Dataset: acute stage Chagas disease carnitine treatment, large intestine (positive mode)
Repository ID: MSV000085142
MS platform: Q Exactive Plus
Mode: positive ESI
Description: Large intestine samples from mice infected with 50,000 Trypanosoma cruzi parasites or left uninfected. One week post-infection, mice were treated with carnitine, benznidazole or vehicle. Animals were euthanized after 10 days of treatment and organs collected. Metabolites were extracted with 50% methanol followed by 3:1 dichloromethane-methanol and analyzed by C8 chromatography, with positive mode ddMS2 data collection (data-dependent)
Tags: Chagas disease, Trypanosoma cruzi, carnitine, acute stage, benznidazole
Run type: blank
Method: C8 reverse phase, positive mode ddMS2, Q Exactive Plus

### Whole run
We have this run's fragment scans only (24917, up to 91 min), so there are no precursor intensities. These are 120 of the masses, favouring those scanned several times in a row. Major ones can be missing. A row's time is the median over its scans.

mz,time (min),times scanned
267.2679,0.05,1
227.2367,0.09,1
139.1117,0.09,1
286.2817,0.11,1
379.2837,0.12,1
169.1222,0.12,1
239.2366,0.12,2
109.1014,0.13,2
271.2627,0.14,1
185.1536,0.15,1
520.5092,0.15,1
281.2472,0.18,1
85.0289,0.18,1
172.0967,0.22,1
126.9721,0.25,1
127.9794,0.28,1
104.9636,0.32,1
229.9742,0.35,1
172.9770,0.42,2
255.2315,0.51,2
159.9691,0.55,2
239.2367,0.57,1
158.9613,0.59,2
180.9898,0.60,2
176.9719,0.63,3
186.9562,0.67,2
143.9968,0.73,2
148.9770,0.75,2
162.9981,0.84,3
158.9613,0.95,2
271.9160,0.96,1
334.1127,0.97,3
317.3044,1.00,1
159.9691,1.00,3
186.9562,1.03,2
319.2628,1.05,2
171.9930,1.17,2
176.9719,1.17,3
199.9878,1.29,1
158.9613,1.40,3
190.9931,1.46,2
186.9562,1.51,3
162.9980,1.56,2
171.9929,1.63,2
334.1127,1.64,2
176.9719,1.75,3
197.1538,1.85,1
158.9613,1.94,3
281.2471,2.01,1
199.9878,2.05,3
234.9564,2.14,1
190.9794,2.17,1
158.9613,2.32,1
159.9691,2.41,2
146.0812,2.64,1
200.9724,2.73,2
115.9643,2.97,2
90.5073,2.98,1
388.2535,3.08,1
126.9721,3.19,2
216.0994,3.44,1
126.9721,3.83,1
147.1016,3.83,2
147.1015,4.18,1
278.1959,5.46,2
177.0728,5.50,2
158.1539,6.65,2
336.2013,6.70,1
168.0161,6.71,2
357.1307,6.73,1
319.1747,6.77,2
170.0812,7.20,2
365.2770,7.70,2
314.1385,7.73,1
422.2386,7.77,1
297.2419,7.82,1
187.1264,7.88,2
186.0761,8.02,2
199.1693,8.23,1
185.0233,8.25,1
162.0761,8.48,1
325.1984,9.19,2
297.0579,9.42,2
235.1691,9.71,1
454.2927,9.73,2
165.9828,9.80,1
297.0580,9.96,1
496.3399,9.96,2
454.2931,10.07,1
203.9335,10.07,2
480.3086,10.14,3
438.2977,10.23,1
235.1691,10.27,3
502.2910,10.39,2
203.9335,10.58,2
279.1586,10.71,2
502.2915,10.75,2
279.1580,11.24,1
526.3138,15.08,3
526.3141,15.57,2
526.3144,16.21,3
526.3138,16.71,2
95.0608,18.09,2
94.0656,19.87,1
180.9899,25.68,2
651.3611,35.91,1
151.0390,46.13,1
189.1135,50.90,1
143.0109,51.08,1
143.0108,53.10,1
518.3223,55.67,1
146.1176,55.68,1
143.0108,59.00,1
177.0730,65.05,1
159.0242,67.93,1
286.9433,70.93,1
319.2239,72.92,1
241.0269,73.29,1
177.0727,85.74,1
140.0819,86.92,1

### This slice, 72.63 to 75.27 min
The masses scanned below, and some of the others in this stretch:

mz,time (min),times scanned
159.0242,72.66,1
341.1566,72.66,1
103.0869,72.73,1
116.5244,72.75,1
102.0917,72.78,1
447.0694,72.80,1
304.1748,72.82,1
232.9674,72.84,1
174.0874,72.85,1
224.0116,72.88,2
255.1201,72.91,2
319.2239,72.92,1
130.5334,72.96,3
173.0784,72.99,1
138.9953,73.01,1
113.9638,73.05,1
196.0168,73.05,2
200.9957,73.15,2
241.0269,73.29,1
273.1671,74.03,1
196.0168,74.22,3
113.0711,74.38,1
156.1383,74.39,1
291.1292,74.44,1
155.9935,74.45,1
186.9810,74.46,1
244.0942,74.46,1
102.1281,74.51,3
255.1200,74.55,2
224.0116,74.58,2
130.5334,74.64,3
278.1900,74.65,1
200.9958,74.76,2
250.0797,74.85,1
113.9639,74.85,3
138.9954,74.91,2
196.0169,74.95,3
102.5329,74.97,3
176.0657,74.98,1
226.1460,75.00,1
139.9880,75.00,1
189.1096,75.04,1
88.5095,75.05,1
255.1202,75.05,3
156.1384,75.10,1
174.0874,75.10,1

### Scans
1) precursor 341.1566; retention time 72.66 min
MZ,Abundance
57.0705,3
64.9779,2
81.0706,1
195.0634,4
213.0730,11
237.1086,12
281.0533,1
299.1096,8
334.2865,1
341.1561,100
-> Likely formula C15H26O7 ([M+Na]+, ion C15H26NaO7+). Confidence 0.96.
Candidates for C15H26O7 [M+Na]+, with the chance of each:
- CC(O)CC(=O)OC(C)CC(=O)OC(C)CC(=O)OC(C)C (in silico) 0.08
- tripropyl 2-hydroxypropane-1,2,3-tricarboxylate, CCCOC(=O)CC(O)(CC(=O)OCCC)C(=O)OCCC 0.03
- not listed 0.89
Peak formulas, by exact mass:
- 57.0705 C4H9+
- 81.0706 C6H9+
- 195.0634 C8H12NaO4+
- 213.0730 C8H14NaO5+
- 299.1096 C12H20NaO7+ loss of C3H6
- 341.1561 C15H26NaO7+ (precursor)

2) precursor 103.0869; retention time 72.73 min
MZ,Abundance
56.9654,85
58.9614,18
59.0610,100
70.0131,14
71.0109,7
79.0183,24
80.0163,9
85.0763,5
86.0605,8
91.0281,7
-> Best ion formula, uncertain: C4H11N2O+. Another ion of the same compound would help confirm this. Some main peaks are unassigned, so the spectrum may be mixed.

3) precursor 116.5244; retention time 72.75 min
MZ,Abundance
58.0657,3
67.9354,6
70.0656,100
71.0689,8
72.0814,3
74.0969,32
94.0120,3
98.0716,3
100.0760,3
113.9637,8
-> Unassigned.

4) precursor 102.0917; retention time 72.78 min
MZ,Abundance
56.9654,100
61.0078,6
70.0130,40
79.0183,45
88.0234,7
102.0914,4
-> Best ion formula, uncertain: C5H12NO+. Another ion of the same compound would help confirm this. Some main peaks are unassigned, so the spectrum may be mixed.

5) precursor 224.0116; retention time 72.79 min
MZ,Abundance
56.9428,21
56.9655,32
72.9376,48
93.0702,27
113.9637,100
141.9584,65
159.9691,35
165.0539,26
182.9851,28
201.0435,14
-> Reads as iron adduct ion (FeC7H10N3O2+). Confidence 0.94.

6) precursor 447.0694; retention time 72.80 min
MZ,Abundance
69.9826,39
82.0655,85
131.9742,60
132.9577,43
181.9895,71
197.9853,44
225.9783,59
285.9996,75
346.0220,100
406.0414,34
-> By mass alone: 82.0655 C5H8N+.

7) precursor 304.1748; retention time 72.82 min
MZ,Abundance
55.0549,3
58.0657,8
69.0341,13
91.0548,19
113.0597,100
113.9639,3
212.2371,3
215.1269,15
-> Likely C=C(C)C(=O)OCCOCCOCCOC(=O)C(=C)C (C14H22O6, [M+NH4]+). Confidence 0.74. Likely class: Carboxylic acids and derivatives.
Candidates for C14H22O6 [M+NH4]+, with the chance of each:
- C=C(C)C(=O)OCCOCCOCCOC(=O)C(=C)C 0.74
- not listed 0.26
Peak formulas, by exact mass:
- 69.0341 C4H5O+ from *C(=O)C(=C)C
- 91.0548 C7H7+
- 113.0597 C6H9O2+ from *CCOC(=O)C(=C)C
- 215.1269 C11H19O4+ loss of C3H7NO2

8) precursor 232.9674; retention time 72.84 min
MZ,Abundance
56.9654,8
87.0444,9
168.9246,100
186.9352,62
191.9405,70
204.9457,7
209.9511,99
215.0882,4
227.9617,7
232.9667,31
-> Likely inorganic or metal-containing ion. Confidence 0.80.

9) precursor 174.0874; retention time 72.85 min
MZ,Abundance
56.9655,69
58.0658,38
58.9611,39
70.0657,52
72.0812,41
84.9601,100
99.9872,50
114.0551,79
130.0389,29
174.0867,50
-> Best ion formula, uncertain: C6H12N3O3+. This spectrum alone may not be enough to confirm it.

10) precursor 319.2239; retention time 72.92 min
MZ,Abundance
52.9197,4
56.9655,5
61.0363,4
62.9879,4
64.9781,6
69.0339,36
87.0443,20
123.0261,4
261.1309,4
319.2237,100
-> By mass alone: 87.0443 C4H7O2+, 69.0339 C4H5O+.

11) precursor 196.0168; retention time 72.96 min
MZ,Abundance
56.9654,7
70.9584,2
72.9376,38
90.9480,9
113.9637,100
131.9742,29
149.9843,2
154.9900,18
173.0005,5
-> Likely inorganic or metal-containing ion. Confidence 0.80.

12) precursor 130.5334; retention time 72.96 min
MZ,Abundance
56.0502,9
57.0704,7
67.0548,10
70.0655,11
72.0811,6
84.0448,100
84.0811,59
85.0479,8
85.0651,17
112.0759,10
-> Not annotated.

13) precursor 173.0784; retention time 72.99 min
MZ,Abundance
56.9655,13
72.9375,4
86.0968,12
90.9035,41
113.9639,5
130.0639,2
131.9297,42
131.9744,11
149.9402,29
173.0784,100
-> No annotation.

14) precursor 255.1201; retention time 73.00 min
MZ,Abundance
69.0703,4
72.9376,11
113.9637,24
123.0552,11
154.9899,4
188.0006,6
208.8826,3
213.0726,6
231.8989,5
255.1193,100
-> Precursor loses C3H6 to 213.0726. By mass alone: 123.0552 C6H7N2O+, 69.0703 C5H9+.

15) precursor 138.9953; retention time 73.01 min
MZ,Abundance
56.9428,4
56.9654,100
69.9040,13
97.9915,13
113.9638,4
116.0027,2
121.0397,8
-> Likely inorganic or metal-containing ion. Confidence 0.80.

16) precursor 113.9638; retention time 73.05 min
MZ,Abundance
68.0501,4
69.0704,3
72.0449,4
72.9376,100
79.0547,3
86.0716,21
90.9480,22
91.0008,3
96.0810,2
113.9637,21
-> Reads as iron adduct ion (FeC2H4NO+). Confidence 0.97.

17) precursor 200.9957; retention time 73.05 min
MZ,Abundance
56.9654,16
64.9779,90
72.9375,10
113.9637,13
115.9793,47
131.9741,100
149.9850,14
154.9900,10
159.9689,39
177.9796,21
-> Likely inorganic or metal-containing ion. Confidence 0.80.

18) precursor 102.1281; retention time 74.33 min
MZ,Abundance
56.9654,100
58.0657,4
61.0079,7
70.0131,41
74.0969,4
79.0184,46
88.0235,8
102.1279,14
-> Best ion formula, uncertain: C6H16N+. This spectrum alone may not be enough to confirm it. Some main peaks are unassigned, so the spectrum may be mixed.

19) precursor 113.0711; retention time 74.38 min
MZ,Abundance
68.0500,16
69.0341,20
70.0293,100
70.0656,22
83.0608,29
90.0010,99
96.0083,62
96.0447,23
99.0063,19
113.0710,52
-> Best ion formula, uncertain: C5H9N2O+. Confidence 0.66.
Peak formulas, by exact mass:
- 68.0500 C4H6N+ loss of CH3NO
- 69.0341 C4H5O+ loss of CH4N2
- 70.0293 C3H4NO+ loss of C2H5N
- 70.0656 C4H8N+ loss of HNCO
- 83.0608 C4H7N2+ loss of CH2O
- 96.0447 C5H6NO+ loss of NH3
- 113.0710 C5H9N2O+ (precursor)

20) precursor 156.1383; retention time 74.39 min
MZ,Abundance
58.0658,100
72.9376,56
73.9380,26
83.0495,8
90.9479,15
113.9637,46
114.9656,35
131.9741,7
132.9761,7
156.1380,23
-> Likely Triacetonamine, CC1(C)CC(=O)CC(C)(C)N1 (C9H17NO, [M+H]+). Some main peaks are unassigned, so the spectrum may be mixed.

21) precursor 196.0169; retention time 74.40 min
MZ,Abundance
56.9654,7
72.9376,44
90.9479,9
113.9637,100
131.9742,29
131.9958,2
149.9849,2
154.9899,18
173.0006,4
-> Likely inorganic or metal-containing ion. Confidence 0.80.

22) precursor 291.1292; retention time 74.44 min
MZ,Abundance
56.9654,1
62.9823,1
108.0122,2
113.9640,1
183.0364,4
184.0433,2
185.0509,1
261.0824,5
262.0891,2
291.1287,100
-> Likely Ethyltriphenylphosphonium, CC[P+](c1ccccc1)(c1ccccc1)c1ccccc1 (C20H20P, [M]+). Confidence 0.85. Likely class: Benzene and substituted derivatives.
Candidates for C20H20P [M]+, with the chance of each:
- Ethyltriphenylphosphonium, CC[P+](c1ccccc1)(c1ccccc1)c1ccccc1 0.85
- not listed 0.15
Peak formulas, by exact mass:
- 108.0122 C6H5P+•
- 183.0364 C12H8P+
- 184.0433 C12H9P+•
- 185.0509 C12H10P+
- 261.0824 C18H14P+ loss of C2H6
- 291.1287 C20H20P+ (precursor)

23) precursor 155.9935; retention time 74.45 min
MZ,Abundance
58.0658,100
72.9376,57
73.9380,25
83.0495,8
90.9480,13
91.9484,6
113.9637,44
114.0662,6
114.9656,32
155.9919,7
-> No annotation.

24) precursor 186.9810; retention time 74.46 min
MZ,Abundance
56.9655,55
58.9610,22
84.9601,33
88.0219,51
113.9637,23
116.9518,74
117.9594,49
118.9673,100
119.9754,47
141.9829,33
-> Likely inorganic or metal-containing ion. Confidence 0.80.

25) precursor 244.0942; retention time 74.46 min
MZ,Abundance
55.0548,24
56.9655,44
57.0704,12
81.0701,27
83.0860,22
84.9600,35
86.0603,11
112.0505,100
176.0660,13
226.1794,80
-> Composition C12H15NNaO3+; not identified further. Another ion of the same compound would help confirm this. Confidence 0.98.
Peak formulas, by exact mass:
- 55.0548 C4H7+
- 57.0704 C4H9+
- 81.0701 C6H9+
- 83.0860 C6H11+
- 86.0603 C4H8NO+

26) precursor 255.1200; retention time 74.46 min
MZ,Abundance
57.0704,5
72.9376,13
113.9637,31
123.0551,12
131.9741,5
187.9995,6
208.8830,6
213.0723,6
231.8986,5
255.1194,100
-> Precursor loses C3H6 to 213.0723. By mass alone: 123.0551 C6H7N2O+, 57.0704 C4H9+.

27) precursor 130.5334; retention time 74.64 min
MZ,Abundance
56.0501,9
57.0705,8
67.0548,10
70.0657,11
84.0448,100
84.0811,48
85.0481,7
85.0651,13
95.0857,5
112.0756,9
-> Unknown.

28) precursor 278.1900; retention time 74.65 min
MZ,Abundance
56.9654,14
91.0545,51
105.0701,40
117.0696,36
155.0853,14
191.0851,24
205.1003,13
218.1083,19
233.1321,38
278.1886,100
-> Candidate ion formulas, none certain: C20H24N+ 0.91. If right, neutral C20H23N, [M+H]+. If C20H24N+: fragment formulas: 233.1321 C18H17+, 205.1003 C16H13+, 191.0851 C15H11+, 155.0853 C12H11+, 117.0696 C9H9+, 105.0701 C8H9+, 91.0545 C7H7+. Precursor loses C2H7N to 233.1321.

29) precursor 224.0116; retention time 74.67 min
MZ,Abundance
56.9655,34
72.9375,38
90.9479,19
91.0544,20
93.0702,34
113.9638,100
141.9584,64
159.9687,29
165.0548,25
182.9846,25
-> Reads as iron adduct ion (FeC7H10N3O2+). Confidence 0.94.

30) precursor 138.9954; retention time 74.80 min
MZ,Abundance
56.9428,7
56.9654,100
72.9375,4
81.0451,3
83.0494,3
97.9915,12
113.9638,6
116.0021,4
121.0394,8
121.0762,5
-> Likely inorganic or metal-containing ion. Confidence 0.80.

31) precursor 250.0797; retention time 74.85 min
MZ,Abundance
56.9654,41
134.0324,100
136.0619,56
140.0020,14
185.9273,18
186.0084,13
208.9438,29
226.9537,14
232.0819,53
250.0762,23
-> Not annotated.

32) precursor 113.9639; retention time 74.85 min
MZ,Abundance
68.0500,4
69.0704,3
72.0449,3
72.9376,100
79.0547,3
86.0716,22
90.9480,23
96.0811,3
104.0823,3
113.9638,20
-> Reads as iron adduct ion (FeC2H4NO+). Confidence 0.97.

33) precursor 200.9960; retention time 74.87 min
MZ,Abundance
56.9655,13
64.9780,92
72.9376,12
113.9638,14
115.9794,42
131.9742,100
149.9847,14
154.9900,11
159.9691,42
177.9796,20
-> Likely inorganic or metal-containing ion. Confidence 0.80.

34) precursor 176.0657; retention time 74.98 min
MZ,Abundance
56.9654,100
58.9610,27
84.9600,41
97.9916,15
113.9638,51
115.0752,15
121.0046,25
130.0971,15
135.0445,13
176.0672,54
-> Unknown.

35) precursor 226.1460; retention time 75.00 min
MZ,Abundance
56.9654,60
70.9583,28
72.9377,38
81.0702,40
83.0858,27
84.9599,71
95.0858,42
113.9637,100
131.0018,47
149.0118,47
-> By mass alone: 95.0858 C7H11+, 83.0858 C6H11+, 81.0702 C6H9+.

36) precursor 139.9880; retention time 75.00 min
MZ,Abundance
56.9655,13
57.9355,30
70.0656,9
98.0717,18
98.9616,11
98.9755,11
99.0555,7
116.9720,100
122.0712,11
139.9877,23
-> Unknown.

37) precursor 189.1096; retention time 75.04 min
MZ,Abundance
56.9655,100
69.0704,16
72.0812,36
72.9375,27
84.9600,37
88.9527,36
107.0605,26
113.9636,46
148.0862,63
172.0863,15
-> By mass alone: 107.0605 C6H7N2+, 72.0812 C4H10N+.

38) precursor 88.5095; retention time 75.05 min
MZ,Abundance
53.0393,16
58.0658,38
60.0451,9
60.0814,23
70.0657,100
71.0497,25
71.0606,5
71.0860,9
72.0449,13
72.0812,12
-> Not annotated.

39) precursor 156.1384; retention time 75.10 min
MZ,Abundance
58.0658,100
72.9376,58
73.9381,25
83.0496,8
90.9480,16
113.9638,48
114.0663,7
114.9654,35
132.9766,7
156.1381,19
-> Likely Triacetonamine, CC1(C)CC(=O)CC(C)(C)N1 or a close isomer (C9H17NO, [M+H]+). Some main peaks are unassigned, so the spectrum may be mixed.

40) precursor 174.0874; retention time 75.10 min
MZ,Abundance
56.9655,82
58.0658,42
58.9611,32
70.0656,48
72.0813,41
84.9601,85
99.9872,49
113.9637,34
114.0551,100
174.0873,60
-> Best ion formula, uncertain: C6H12N3O3+. This spectrum alone may not be enough to confirm it.

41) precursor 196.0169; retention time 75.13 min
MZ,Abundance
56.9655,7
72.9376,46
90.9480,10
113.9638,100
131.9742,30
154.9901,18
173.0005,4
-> Likely inorganic or metal-containing ion. Confidence 0.80.

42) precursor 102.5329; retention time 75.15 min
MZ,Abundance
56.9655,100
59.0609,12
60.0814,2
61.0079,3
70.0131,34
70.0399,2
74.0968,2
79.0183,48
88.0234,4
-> Not annotated.

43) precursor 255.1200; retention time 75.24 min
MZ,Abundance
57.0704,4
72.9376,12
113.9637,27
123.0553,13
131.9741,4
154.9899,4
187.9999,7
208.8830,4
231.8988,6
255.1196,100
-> By mass alone: 123.0553 C6H7N2O+, 57.0704 C4H9+.

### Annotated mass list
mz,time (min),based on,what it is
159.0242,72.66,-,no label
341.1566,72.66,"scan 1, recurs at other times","probably C15H26O7 [M+Na]+ (perhaps background, or a peak's tail)"
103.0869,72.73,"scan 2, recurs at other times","tentatively C4H11N2O+ (the spectrum may be mixed) (perhaps background, or a peak's tail)"
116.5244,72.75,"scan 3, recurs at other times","no label (perhaps background, or a peak's tail)"
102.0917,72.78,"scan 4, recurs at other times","tentatively C5H12NO+ (the spectrum may be mixed) (perhaps background, or a peak's tail)"
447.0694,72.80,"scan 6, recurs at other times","no label (perhaps background, or a peak's tail)"
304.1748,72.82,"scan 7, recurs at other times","likely C=C(C)C(=O)OCCOCCOCCOC(=O)C(=C)C, C14H22O6 [M+NH4]+, usually a lab contaminant (perhaps background, or a peak's tail)"
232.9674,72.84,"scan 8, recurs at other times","probably an inorganic or metal-containing ion (perhaps background, or a peak's tail)"
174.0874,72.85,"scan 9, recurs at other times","tentatively C6H12N3O3+ (perhaps background, or a peak's tail)"
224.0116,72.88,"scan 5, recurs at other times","probably an iron adduct ion (perhaps background, or a peak's tail)"
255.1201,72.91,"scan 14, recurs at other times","no label (perhaps background, or a peak's tail)"
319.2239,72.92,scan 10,no label
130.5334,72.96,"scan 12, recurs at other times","no label (perhaps background, or a peak's tail)"
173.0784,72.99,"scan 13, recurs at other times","no label (perhaps background, or a peak's tail)"
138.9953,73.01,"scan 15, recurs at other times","probably an inorganic or metal-containing ion (perhaps background, or a peak's tail)"
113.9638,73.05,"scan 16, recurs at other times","probably an iron adduct ion (perhaps background, or a peak's tail)"
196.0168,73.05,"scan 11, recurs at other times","probably an inorganic or metal-containing ion (perhaps background, or a peak's tail)"
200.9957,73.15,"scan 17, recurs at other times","probably an inorganic or metal-containing ion (perhaps background, or a peak's tail)"
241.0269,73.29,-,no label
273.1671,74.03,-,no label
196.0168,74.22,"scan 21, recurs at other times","probably an inorganic or metal-containing ion (perhaps background, or a peak's tail)"
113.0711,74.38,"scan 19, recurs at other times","tentatively C5H9N2O+ (perhaps background, or a peak's tail)"
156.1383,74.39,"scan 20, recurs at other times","likely Triacetonamine, C9H17NO [M+H]+ (the spectrum may be mixed), usually a lab contaminant (perhaps background, or a peak's tail)"
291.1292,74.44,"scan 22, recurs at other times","likely Ethyltriphenylphosphonium, C20H20P [M]+, usually a lab contaminant (perhaps background, or a peak's tail)"
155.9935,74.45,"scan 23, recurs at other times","no label (perhaps background, or a peak's tail)"
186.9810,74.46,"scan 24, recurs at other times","probably an inorganic or metal-containing ion (perhaps background, or a peak's tail)"
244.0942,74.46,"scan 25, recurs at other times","probably C12H15NNaO3+ (perhaps background, or a peak's tail)"
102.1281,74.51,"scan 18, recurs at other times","tentatively C6H16N+ (the spectrum may be mixed) (perhaps background, or a peak's tail)"
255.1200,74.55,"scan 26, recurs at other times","no label (perhaps background, or a peak's tail)"
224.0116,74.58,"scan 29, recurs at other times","probably an iron adduct ion (perhaps background, or a peak's tail)"
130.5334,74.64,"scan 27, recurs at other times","no label (perhaps background, or a peak's tail)"
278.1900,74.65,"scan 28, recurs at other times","no label (perhaps background, or a peak's tail)"
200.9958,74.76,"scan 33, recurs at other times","probably an inorganic or metal-containing ion (perhaps background, or a peak's tail)"
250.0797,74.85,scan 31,no label
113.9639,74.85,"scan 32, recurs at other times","probably an iron adduct ion (perhaps background, or a peak's tail)"
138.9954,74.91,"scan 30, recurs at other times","probably an inorganic or metal-containing ion (perhaps background, or a peak's tail)"
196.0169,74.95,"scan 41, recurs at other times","probably an inorganic or metal-containing ion (perhaps background, or a peak's tail)"
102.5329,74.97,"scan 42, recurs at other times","no label (perhaps background, or a peak's tail)"
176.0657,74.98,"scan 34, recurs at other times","no label (perhaps background, or a peak's tail)"
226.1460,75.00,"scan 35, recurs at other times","no label (perhaps background, or a peak's tail)"
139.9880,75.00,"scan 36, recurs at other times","no label (perhaps background, or a peak's tail)"
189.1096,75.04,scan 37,no label
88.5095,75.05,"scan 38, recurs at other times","no label (perhaps background, or a peak's tail)"
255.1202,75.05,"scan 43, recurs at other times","no label (perhaps background, or a peak's tail)"
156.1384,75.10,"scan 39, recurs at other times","likely Triacetonamine or an isomer, C9H17NO [M+H]+ (the spectrum may be mixed), usually a lab contaminant (perhaps background, or a peak's tail)"
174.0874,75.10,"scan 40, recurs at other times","tentatively C6H12N3O3+ (perhaps background, or a peak's tail)"